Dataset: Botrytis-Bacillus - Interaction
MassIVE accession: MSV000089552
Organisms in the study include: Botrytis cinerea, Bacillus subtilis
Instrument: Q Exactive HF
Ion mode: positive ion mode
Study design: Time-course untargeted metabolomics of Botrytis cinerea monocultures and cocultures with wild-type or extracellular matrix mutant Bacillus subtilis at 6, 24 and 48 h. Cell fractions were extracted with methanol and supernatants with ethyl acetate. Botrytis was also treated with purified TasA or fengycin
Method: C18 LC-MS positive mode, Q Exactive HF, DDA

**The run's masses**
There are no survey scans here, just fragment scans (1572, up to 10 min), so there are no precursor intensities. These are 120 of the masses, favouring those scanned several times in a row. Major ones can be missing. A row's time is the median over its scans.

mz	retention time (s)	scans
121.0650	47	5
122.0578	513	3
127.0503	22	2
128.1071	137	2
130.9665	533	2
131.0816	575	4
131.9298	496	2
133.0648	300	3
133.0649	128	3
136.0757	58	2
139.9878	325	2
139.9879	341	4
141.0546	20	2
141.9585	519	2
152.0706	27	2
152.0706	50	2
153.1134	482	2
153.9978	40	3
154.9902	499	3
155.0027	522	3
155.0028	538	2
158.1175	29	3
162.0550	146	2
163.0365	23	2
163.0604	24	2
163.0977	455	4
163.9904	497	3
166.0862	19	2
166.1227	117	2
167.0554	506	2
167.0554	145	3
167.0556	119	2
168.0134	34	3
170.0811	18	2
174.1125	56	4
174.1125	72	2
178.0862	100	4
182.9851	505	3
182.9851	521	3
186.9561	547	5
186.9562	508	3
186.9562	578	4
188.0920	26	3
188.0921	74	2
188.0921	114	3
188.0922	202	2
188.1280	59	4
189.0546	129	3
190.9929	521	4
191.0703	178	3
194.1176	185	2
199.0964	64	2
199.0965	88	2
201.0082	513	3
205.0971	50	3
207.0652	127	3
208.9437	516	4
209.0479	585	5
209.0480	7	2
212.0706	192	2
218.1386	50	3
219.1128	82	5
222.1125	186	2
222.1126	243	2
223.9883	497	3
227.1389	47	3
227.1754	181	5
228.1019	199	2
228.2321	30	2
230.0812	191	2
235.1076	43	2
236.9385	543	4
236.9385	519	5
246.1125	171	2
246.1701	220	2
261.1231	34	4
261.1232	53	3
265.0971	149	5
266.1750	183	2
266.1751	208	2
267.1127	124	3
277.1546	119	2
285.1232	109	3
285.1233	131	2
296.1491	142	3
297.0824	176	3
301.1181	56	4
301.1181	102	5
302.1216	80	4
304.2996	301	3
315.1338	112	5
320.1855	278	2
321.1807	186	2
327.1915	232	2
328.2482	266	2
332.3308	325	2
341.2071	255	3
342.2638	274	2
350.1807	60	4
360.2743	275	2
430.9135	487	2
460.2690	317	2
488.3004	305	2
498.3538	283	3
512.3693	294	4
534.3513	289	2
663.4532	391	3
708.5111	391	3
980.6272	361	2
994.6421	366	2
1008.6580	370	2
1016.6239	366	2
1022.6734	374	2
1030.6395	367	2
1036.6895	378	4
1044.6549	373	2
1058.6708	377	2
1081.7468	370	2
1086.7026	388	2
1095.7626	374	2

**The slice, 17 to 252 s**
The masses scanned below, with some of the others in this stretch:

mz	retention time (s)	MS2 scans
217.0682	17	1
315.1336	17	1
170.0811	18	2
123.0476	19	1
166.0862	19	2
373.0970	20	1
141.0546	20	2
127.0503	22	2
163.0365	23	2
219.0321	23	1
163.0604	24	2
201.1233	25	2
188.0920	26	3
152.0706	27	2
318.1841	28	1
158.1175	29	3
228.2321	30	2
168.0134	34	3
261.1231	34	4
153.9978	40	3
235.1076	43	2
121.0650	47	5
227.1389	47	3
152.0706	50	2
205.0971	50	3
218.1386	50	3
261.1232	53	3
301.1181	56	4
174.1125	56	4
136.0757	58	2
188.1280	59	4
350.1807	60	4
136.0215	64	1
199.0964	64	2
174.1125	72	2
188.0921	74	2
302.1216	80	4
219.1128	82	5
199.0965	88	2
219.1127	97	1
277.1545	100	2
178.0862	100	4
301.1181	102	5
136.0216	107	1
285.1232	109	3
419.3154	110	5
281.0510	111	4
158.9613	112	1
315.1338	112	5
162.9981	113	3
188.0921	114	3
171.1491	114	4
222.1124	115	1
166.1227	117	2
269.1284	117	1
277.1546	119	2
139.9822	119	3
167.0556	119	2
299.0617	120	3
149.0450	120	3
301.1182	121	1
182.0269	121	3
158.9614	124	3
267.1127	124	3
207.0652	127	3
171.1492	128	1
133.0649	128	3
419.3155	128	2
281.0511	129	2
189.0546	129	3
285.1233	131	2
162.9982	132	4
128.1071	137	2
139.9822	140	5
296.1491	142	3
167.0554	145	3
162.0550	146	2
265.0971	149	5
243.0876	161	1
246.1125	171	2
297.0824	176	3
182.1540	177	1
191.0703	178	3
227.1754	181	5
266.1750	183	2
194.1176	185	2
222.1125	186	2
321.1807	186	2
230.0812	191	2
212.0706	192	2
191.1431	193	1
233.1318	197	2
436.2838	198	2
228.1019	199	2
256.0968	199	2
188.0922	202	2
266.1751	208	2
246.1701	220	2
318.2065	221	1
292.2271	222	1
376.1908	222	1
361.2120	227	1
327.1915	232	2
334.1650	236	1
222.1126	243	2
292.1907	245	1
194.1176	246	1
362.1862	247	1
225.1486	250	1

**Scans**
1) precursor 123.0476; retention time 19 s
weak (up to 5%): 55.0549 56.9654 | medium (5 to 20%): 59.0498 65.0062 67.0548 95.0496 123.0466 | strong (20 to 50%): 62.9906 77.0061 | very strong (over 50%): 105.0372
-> Ion C4H11O2S+, likely [M+H]+ of C4H10O2S; structure open.
Peak formulas, by exact mass:
59.0498 = C3H7O+
62.9906 = CH3OS+
65.0062 = CH5OS+
77.0061 = C2H5OS+
105.0372 = C4H9OS+
123.0466 = C4H11O2S+ (precursor)
Chance of each structure for C4H10O2S [M+H]+:
3-methylsulfinylpropan-1-ol, C[S+]([O-])CCCO (in silico), p=0.09
Thiodiglycol, OCCSCCO, p=0.03
none of these, p=0.88

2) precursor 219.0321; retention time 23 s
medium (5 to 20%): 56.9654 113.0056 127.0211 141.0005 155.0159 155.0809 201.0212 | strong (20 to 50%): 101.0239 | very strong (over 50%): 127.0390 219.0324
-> Best ion formula, uncertain: C8H11O5S+.
Peak formulas, by exact mass:
101.0239 = C4H5O3+
113.0056 = C5H5OS+
127.0211 = C6H7OS+
127.0390 = C6H7O3+
141.0005 = C6H5O2S+
155.0159 = C7H7O2S+
201.0212 = C8H9O4S+
219.0324 = C8H11O5S+ (precursor)

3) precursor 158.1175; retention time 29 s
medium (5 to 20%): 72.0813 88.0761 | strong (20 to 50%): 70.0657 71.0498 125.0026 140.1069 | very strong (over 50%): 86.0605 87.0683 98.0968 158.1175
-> Ion C8H16NO2+, likely [M+H]+ of C8H15NO2; structure open.
Peak formulas, by exact mass:
70.0657 = C4H8N+
71.0498 = C4H7O+
72.0813 = C4H10N+
86.0605 = C4H8NO+
88.0761 = C4H10NO+
98.0968 = C6H12N+
140.1069 = C8H14NO+
158.1175 = C8H16NO2+ (precursor)

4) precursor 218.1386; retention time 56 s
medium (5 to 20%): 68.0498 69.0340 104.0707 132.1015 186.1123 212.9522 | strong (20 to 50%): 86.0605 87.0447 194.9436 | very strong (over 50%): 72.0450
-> Ion formula C10H20NO4+; adduct and structure open.
Peak formulas, by exact mass:
68.0498 = C4H6N+
69.0340 = C4H5O+
72.0450 = C3H6NO+
86.0605 = C4H8NO+
87.0447 = C4H7O2+
104.0707 = C4H10NO2+
132.1015 = C6H14NO2+
186.1123 = C9H16NO3+

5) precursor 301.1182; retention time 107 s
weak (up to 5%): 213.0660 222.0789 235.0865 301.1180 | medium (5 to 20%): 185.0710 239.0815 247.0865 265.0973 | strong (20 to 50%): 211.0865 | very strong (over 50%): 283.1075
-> Tentatively 3,4,5-trihydroxy-1-(9H-pyrido[3,4-b]indol-1-yl)pentan-1-one, O=C(CC(O)C(O)CO)c1nccc2c1[nH]c1ccccc12 (C16H16N2O4, [M+H]+). Class: Harmala alkaloids.
Peak formulas, by exact mass:
185.0710 = C11H9N2O+
211.0865 = C13H11N2O+
213.0660 = C12H9N2O2+
235.0865 = C15H11N2O+
239.0815 = C14H11N2O2+
247.0865 = C16H11N2O+
265.0973 = C16H13N2O2+
283.1075 = C16H15N2O3+
301.1180 = C16H17N2O4+ (precursor)
Chance of each structure for C16H16N2O4 [M+H]+:
3,4,5-trihydroxy-1-(9H-pyrido[3,4-b]indol-1-yl)pentan-1-one, O=C(CC(O)C(O)CO)c1nccc2c1[nH]c1ccccc12, p=0.64
3,4,5-trihydroxy-2-(9H-pyrido[3,4-b]indol-1-yl)pentanal, O=CC(c1nccc2c1[nH]c1ccccc12)C(O)C(O)CO, p=0.03
none of these, p=0.33

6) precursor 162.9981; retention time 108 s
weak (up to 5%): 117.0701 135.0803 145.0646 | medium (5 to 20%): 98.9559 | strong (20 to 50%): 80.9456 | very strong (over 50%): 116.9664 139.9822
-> Reads as inorganic or metal-containing ion.

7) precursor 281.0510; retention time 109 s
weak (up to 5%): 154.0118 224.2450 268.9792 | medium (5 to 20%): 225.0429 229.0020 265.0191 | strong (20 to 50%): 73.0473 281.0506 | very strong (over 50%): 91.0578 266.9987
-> Reads as siloxane background ion.

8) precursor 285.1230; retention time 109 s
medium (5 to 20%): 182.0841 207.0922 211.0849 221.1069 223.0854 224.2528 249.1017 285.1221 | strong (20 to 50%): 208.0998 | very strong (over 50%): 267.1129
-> Tentatively Fusarindole D, O=C(CCC(O)CO)c1nccc2c1[nH]c1ccccc12 or a related isomer (C16H16N2O3, [M+H]+). Class: Harmala alkaloids.
Peak formulas, by exact mass:
207.0922 = C14H11N2+
208.0998 = C14H12N2+•
221.1069 = C15H13N2+
249.1017 = C16H13N2O+
267.1129 = C16H15N2O2+
285.1221 = C16H17N2O3+ (precursor)
Chance of each structure for C16H16N2O3 [M+H]+:
Fusarindole D, O=C(CCC(O)CO)c1nccc2c1[nH]c1ccccc12, p=0.31
Fusarindole E, O=C(c1nccc2c1[nH]c1ccccc12)C(O)CCCO, p=0.08
CC(O)C(O)CC(=O)c1nccc2c1[nH]c1ccccc12 (in silico), p=0.03
none of these, p=0.58

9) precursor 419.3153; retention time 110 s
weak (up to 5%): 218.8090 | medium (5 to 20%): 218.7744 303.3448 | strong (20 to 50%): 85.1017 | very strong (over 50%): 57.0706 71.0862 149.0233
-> Ion C26H43O4+, likely [M+H]+ of C26H42O4; structure open. Class: Benzene and substituted derivatives.
Peak formulas, by exact mass:
57.0706 = C4H9+
71.0862 = C5H11+
85.1017 = C6H13+
149.0233 = C8H5O3+

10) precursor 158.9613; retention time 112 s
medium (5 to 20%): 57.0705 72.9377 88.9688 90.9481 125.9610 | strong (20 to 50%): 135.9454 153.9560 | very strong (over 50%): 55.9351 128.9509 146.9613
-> Reads as salt cluster ion.

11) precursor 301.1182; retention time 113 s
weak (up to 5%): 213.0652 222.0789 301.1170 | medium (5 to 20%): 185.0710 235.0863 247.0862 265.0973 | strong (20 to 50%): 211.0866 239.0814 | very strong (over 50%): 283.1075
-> Tentatively 3,4,5-trihydroxy-1-(9H-pyrido[3,4-b]indol-1-yl)pentan-1-one, O=C(CC(O)C(O)CO)c1nccc2c1[nH]c1ccccc12 (C16H16N2O4, [M+H]+). Class: Harmala alkaloids.
Peak formulas, by exact mass:
185.0710 = C11H9N2O+
211.0866 = C13H11N2O+
213.0652 = C12H9N2O2+
235.0863 = C15H11N2O+
239.0814 = C14H11N2O2+
247.0862 = C16H11N2O+
265.0973 = C16H13N2O2+
283.1075 = C16H15N2O3+
301.1170 = C16H17N2O4+ (precursor)
Chance of each structure for C16H16N2O4 [M+H]+:
3,4,5-trihydroxy-1-(9H-pyrido[3,4-b]indol-1-yl)pentan-1-one, O=C(CC(O)C(O)CO)c1nccc2c1[nH]c1ccccc12, p=0.64
3,4,5-trihydroxy-2-(9H-pyrido[3,4-b]indol-1-yl)pentanal, O=CC(c1nccc2c1[nH]c1ccccc12)C(O)C(O)CO, p=0.03
none of these, p=0.33

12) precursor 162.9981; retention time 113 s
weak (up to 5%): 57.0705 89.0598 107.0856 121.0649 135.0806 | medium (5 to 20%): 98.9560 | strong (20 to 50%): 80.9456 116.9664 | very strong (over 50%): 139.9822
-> Reads as inorganic or metal-containing ion.

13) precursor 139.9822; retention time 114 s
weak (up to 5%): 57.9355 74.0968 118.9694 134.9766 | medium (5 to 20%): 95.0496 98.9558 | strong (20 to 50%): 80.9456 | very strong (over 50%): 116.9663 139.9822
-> Reads as inorganic or metal-containing ion.

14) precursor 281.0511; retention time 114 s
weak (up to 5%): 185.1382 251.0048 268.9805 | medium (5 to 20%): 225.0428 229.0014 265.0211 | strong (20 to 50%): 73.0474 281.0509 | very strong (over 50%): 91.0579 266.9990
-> Reads as siloxane background ion.

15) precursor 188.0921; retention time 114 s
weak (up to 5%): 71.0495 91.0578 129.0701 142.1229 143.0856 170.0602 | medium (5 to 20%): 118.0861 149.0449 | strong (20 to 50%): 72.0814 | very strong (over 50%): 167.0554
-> Reads as siloxane background ion.

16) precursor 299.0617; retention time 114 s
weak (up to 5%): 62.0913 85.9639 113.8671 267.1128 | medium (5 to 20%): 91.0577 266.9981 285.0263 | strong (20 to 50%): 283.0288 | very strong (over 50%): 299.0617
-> Reads as metal adduct ion.

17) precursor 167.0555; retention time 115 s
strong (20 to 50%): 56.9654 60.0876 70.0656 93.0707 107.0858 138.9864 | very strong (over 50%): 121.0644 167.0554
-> Reads as inorganic or metal-containing ion. This scan alone may not settle the call.

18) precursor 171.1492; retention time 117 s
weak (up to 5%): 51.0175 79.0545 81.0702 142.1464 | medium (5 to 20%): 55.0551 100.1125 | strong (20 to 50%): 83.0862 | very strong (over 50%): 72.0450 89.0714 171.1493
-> Ion C9H19N2O+, likely [M+H]+ of C9H18N2O; structure open.
Peak formulas, by exact mass:
55.0551 = C4H7+
72.0450 = C3H6NO+
83.0862 = C6H11+
89.0714 = C3H9N2O+
100.1125 = C6H14N+
171.1493 = C9H19N2O+ (precursor)
Chance of each structure for C9H18N2O [M+H]+:
3-Cyclohexyl-1,1-dimethylurea, CN(C)C(=O)NC1CCCCC1, p=0.28
none of these, p=0.72

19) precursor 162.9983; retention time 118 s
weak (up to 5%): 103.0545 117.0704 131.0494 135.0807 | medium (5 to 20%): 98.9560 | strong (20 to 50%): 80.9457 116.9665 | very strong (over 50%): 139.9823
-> Reads as inorganic or metal-containing ion.

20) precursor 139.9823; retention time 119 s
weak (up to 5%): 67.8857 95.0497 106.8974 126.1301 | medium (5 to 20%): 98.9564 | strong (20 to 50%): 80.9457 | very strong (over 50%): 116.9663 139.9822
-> Reads as inorganic or metal-containing ion.

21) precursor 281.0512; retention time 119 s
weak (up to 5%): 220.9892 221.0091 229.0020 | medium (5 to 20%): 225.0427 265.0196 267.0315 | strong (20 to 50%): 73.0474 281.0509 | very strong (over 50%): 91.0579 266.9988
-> Reads as siloxane background ion.

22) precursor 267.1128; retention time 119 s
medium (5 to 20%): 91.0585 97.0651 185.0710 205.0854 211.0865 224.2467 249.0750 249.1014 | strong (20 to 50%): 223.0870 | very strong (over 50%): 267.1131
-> Ion C16H15N2O2+, likely [M+H]+ of C16H14N2O2; structure open.

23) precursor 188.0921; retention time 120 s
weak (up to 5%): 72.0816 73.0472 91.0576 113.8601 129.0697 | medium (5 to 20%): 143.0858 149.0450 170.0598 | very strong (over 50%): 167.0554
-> Reads as siloxane background ion.

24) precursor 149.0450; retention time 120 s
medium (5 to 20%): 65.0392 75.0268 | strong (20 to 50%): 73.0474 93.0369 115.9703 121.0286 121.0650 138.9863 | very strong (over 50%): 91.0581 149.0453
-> Not annotated.

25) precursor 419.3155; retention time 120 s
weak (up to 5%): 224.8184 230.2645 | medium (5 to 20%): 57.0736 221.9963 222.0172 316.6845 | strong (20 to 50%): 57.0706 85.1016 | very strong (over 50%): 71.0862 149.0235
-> Ion C26H43O4+, likely [M+H]+ of C26H42O4; structure open. Class: Benzene and substituted derivatives.
Peak formulas, by exact mass:
57.0706 = C4H9+
71.0862 = C5H11+
85.1016 = C6H13+
149.0235 = C8H5O3+

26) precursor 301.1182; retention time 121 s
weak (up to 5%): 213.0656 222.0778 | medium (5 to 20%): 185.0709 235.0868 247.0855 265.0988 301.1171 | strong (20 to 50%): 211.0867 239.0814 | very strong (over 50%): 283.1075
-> Tentatively 3,4,5-trihydroxy-1-(9H-pyrido[3,4-b]indol-1-yl)pentan-1-one, O=C(CC(O)C(O)CO)c1nccc2c1[nH]c1ccccc12 (C16H16N2O4, [M+H]+). Class: Harmala alkaloids.
Peak formulas, by exact mass:
185.0709 = C11H9N2O+
211.0867 = C13H11N2O+
213.0656 = C12H9N2O2+
235.0868 = C15H11N2O+
239.0814 = C14H11N2O2+
283.1075 = C16H15N2O3+
301.1171 = C16H17N2O4+ (precursor)
Chance of each structure for C16H16N2O4 [M+H]+:
3,4,5-trihydroxy-1-(9H-pyrido[3,4-b]indol-1-yl)pentan-1-one, O=C(CC(O)C(O)CO)c1nccc2c1[nH]c1ccccc12, p=0.64
3,4,5-trihydroxy-2-(9H-pyrido[3,4-b]indol-1-yl)pentanal, O=CC(c1nccc2c1[nH]c1ccccc12)C(O)C(O)CO, p=0.03
none of these, p=0.33

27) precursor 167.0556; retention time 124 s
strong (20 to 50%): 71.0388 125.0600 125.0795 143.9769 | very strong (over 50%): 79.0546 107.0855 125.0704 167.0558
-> Reads as inorganic or metal-containing ion. This scan alone may not settle the call.

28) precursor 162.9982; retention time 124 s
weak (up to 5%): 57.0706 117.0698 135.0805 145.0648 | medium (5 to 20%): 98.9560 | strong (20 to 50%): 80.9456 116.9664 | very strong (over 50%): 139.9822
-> Reads as inorganic or metal-containing ion.

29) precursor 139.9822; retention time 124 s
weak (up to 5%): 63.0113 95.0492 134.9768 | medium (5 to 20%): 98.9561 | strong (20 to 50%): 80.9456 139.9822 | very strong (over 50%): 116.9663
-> Reads as inorganic or metal-containing ion.

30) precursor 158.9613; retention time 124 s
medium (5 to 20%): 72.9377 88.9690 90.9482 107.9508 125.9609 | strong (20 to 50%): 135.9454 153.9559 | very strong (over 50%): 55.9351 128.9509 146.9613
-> Reads as salt cluster ion.

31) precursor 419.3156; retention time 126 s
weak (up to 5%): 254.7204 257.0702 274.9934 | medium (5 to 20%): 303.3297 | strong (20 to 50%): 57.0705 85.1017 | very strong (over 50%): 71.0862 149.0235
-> Ion C26H43O4+, likely [M+H]+ of C26H42O4; structure open. Class: Benzene and substituted derivatives.
Peak formulas, by exact mass:
57.0705 = C4H9+
71.0862 = C5H11+
85.1017 = C6H13+
149.0235 = C8H5O3+

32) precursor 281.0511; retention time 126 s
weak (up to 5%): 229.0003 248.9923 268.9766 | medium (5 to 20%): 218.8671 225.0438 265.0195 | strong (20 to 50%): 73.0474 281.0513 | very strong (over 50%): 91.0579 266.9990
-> Reads as siloxane background ion.

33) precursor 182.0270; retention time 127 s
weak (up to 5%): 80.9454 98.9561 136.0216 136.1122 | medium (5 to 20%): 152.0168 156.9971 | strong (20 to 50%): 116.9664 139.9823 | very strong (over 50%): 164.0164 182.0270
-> Ion C8H8NO2S+, likely [M+H]+ of C8H7NO2S; structure open.
Peak formulas, by exact mass:
136.0216 = C7H6NS+
152.0168 = C7H6NOS+
164.0164 = C8H6NOS+
182.0270 = C8H8NO2S+ (precursor)
Chance of each structure for C8H7NO2S [M+H]+:
OCc1ccc(-c2nccs2)o1 (in silico), p=0.21
none of these, p=0.79

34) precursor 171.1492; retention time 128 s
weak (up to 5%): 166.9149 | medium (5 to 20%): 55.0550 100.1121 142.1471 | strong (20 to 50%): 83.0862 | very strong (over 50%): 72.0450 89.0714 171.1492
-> Ion C9H19N2O+, likely [M+H]+ of C9H18N2O; structure open.
Peak formulas, by exact mass:
55.0550 = C4H7+
72.0450 = C3H6NO+
83.0862 = C6H11+
89.0714 = C3H9N2O+
100.1121 = C6H14N+
171.1492 = C9H19N2O+ (precursor)
Chance of each structure for C9H18N2O [M+H]+:
3-Cyclohexyl-1,1-dimethylurea, CN(C)C(=O)NC1CCCCC1, p=0.28
none of these, p=0.72

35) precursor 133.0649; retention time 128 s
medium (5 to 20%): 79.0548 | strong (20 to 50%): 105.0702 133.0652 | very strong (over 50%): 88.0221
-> Ion formula C9H9O+; adduct and structure open. Some main peaks are unassigned, so the spectrum may be mixed.

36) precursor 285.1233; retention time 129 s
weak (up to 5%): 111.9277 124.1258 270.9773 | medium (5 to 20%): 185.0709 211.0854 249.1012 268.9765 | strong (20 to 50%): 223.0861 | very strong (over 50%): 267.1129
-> Tentatively Fusarindole D, O=C(CCC(O)CO)c1nccc2c1[nH]c1ccccc12 or a related isomer (C16H16N2O3, [M+H]+). Class: Harmala alkaloids.
Peak formulas, by exact mass:
185.0709 = C11H9N2O+
223.0861 = C14H11N2O+
267.1129 = C16H15N2O2+
Chance of each structure for C16H16N2O3 [M+H]+:
Fusarindole D, O=C(CCC(O)CO)c1nccc2c1[nH]c1ccccc12, p=0.31
Fusarindole E, O=C(c1nccc2c1[nH]c1ccccc12)C(O)CCCO, p=0.08
CC(O)C(O)CC(=O)c1nccc2c1[nH]c1ccccc12 (in silico), p=0.03
none of these, p=0.58

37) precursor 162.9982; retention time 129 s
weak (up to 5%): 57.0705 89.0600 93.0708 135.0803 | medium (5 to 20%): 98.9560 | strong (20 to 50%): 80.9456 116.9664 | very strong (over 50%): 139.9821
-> Reads as inorganic or metal-containing ion.

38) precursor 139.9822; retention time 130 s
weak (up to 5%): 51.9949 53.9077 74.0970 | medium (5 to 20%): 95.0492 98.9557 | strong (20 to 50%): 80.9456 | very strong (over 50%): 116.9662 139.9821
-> Reads as inorganic or metal-containing ion.

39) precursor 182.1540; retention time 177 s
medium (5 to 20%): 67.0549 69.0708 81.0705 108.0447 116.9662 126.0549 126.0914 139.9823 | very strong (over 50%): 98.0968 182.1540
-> Ion formula C11H20NO+; adduct and structure open. Possibly formed in the source.
Peak formulas, by exact mass:
67.0549 = C5H7+
69.0708 = C5H9+
81.0705 = C6H9+
98.0968 = C6H12N+
126.0914 = C7H12NO+
182.1540 = C11H20NO+ (precursor)

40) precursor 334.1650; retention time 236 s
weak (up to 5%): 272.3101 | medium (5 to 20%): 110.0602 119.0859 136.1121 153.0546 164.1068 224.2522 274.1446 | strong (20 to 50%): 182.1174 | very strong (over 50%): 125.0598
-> Ion formula C18H24NO5+; adduct and structure open.
Peak formulas, by exact mass:
110.0602 = C6H8NO+
119.0859 = C9H11+
125.0598 = C7H9O2+
136.1121 = C9H14N+
153.0546 = C8H9O3+
164.1068 = C10H14NO+
182.1174 = C10H16NO2+
274.1446 = C16H20NO3+

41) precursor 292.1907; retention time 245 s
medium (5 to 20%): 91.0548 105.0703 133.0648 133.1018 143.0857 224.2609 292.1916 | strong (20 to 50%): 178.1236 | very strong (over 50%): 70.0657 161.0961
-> Ion C17H26NO3+, likely [M+H]+ of C17H25NO3; structure open.
Peak formulas, by exact mass:
70.0657 = C4H8N+
91.0548 = C7H7+
105.0703 = C8H9+
133.0648 = C9H9O+
133.1018 = C10H13+
143.0857 = C11H11+
161.0961 = C11H13O+
178.1236 = C11H16NO+
292.1916 = C17H26NO3+ (precursor)

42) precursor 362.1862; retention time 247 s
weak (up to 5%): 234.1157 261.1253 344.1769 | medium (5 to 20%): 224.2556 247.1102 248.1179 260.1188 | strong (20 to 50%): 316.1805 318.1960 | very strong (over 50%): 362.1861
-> Ion C22H24N3O2+, likely [M+H]+ of C22H23N3O2; structure open. Class: Carboxylic acids and derivatives.
Peak formulas, by exact mass:
234.1157 = C16H14N2+•
247.1102 = C16H13N3+•
248.1179 = C16H14N3+
260.1188 = C17H14N3+
316.1805 = C21H22N3+
318.1960 = C21H24N3+
344.1769 = C22H22N3O+
362.1861 = C22H24N3O2+ (precursor)
Chance of each structure for C22H23N3O2 [M+H]+:
CC(C)CC(Nc1cnc(-c2ccccc2)c(-c2ccccc2)n1)C(=O)O (in silico), p=0.14
2-[[6-(4-phenylphenyl)pyrimidin-4-yl]amino]hexanoic acid, CCCCC(Nc1cc(-c2ccc(-c3ccccc3)cc2)ncn1)C(=O)O, p=0.04
none of these, p=0.82

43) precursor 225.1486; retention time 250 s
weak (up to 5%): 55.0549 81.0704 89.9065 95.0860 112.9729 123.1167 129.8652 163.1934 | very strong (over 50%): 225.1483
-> Ion formula C13H21O3+; adduct and structure open.
Peak formulas, by exact mass:
55.0549 = C4H7+
81.0704 = C6H9+
95.0860 = C7H11+
123.1167 = C9H15+
225.1483 = C13H21O3+ (precursor)
Chance of each structure for C13H20O3 [M+H]+:
CC1=C(C2(C=O)OCCO2)C(C)(C)CCC1, p=0.09
CC(=O)OCC(=O)C1C2CCC(C2)C1(C)C, p=0.05
ethyl 1-but-3-enyl-2-oxocyclohexane-1-carboxylate, C=CCCC1(C(=O)OCC)CCCCC1=O, p=0.05
prop-1-en-2-yl (2,6,6-trimethylcyclohexen-1-yl) carbonate, C=C(C)OC(=O)OC1=C(C)CCCC1(C)C, p=0.03
none of these, p=0.78

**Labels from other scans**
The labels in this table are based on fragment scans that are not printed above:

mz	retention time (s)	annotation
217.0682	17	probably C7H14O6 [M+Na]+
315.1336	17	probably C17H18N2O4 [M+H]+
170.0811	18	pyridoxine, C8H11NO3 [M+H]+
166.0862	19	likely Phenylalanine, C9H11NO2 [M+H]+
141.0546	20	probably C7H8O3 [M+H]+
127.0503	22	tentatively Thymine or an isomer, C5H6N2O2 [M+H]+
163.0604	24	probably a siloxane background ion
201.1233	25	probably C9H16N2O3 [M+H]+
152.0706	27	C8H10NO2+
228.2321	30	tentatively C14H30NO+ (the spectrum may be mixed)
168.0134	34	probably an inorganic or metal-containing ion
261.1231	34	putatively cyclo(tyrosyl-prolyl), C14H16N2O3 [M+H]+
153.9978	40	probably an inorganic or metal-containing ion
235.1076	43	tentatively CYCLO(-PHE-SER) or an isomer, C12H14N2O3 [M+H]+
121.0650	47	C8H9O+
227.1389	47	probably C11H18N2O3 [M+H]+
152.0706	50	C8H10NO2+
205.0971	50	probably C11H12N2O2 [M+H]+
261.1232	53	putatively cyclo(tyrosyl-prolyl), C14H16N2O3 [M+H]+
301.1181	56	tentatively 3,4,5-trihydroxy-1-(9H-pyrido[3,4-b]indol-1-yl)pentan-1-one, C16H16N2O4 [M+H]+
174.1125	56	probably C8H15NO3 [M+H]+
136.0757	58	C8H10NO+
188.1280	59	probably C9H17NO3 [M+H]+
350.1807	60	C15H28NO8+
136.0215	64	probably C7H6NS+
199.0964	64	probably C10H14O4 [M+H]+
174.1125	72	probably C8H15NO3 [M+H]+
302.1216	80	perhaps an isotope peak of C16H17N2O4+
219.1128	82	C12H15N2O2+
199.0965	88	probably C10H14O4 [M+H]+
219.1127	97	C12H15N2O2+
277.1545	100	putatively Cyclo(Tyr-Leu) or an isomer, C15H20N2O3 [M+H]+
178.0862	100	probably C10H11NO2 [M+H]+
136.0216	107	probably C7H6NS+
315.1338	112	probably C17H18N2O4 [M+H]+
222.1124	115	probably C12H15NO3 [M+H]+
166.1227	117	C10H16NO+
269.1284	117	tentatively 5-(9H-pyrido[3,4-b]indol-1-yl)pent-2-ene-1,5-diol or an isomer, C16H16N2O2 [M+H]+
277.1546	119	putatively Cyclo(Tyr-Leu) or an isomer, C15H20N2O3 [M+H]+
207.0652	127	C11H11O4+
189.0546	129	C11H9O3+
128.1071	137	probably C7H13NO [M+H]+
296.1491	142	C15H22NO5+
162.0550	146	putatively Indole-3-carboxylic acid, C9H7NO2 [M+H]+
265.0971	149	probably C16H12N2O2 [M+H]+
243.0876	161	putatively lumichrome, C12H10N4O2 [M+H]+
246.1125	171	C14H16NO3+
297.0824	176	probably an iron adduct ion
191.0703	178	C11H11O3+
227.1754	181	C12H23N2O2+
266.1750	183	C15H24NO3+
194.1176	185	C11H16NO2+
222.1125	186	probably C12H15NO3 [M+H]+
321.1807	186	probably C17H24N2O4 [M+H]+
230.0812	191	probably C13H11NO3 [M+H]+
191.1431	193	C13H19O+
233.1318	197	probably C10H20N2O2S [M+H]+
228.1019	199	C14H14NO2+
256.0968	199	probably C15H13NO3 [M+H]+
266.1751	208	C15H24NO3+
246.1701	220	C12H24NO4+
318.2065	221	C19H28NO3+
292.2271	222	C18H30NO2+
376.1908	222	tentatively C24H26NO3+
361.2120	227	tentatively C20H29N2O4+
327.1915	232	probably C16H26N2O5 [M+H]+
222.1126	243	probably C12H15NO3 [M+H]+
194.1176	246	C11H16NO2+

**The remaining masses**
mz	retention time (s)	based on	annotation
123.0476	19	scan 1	probably C4H10O2S [M+H]+
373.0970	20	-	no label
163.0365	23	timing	probably [M+Na]+ of the molecule that gives 141.0546 (C7H8O3)
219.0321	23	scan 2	tentatively C8H11O5S+
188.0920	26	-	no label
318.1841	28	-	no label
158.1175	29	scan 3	probably C8H15NO2 [M+H]+
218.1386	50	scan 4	C10H20NO4+
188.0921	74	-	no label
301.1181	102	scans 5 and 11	tentatively 3,4,5-trihydroxy-1-(9H-pyrido[3,4-b]indol-1-yl)pentan-1-one, C16H16N2O4 [M+H]+
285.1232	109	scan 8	tentatively Fusarindole D or an isomer, C16H16N2O3 [M+H]+
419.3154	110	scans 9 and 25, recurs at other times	probably C26H42O4 [M+H]+ (perhaps background, or a peak's tail)
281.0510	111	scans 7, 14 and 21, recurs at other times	probably a siloxane background ion (perhaps background, or a peak's tail)
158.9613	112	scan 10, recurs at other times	probably a salt cluster ion (perhaps background, or a peak's tail)
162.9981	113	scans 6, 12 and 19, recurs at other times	probably an inorganic or metal-containing ion (perhaps background, or a peak's tail)
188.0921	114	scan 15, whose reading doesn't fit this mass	no label
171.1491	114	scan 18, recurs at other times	probably C9H18N2O [M+H]+ (perhaps background, or a peak's tail)
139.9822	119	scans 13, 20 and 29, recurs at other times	probably an inorganic or metal-containing ion (perhaps background, or a peak's tail)
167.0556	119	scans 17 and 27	probably an inorganic or metal-containing ion
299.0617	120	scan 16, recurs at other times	probably a metal adduct ion (perhaps background, or a peak's tail)
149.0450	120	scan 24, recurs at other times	no label (perhaps background, or a peak's tail)
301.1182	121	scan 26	tentatively 3,4,5-trihydroxy-1-(9H-pyrido[3,4-b]indol-1-yl)pentan-1-one, C16H16N2O4 [M+H]+
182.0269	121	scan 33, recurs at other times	probably C8H7NO2S [M+H]+ (perhaps background, or a peak's tail)
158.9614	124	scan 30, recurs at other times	probably a salt cluster ion (perhaps background, or a peak's tail)
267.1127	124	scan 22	probably C16H14N2O2 [M+H]+
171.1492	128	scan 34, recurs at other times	probably C9H18N2O [M+H]+ (perhaps background, or a peak's tail)
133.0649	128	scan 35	probably C9H9O+ (the spectrum may be mixed)
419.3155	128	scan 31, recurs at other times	probably C26H42O4 [M+H]+ (perhaps background, or a peak's tail)
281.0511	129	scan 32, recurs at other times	probably a siloxane background ion (perhaps background, or a peak's tail)
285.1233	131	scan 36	tentatively Fusarindole D or an isomer, C16H16N2O3 [M+H]+
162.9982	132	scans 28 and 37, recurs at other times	probably an inorganic or metal-containing ion (perhaps background, or a peak's tail)
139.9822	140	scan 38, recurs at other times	probably an inorganic or metal-containing ion (perhaps background, or a peak's tail)
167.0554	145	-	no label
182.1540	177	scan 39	C11H20NO+
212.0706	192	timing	probably [M+H-H2O]+ of the molecule that gives 230.0812 (C13H11NO3)
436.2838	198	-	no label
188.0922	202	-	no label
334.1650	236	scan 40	C18H24NO5+
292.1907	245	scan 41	probably C17H25NO3 [M+H]+
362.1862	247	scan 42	probably C22H23N3O2 [M+H]+
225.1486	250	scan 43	C13H21O3+

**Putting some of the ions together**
- At 20 s, 2 masses probably come from one molecule, C7H8O3: 141.0546 [M+H]+ and 163.0365 [M+Na]+.
- At 191 s, 2 masses probably come from one molecule, C13H11NO3: 230.0812 [M+H]+ and 212.0706 [M+H-H2O]+.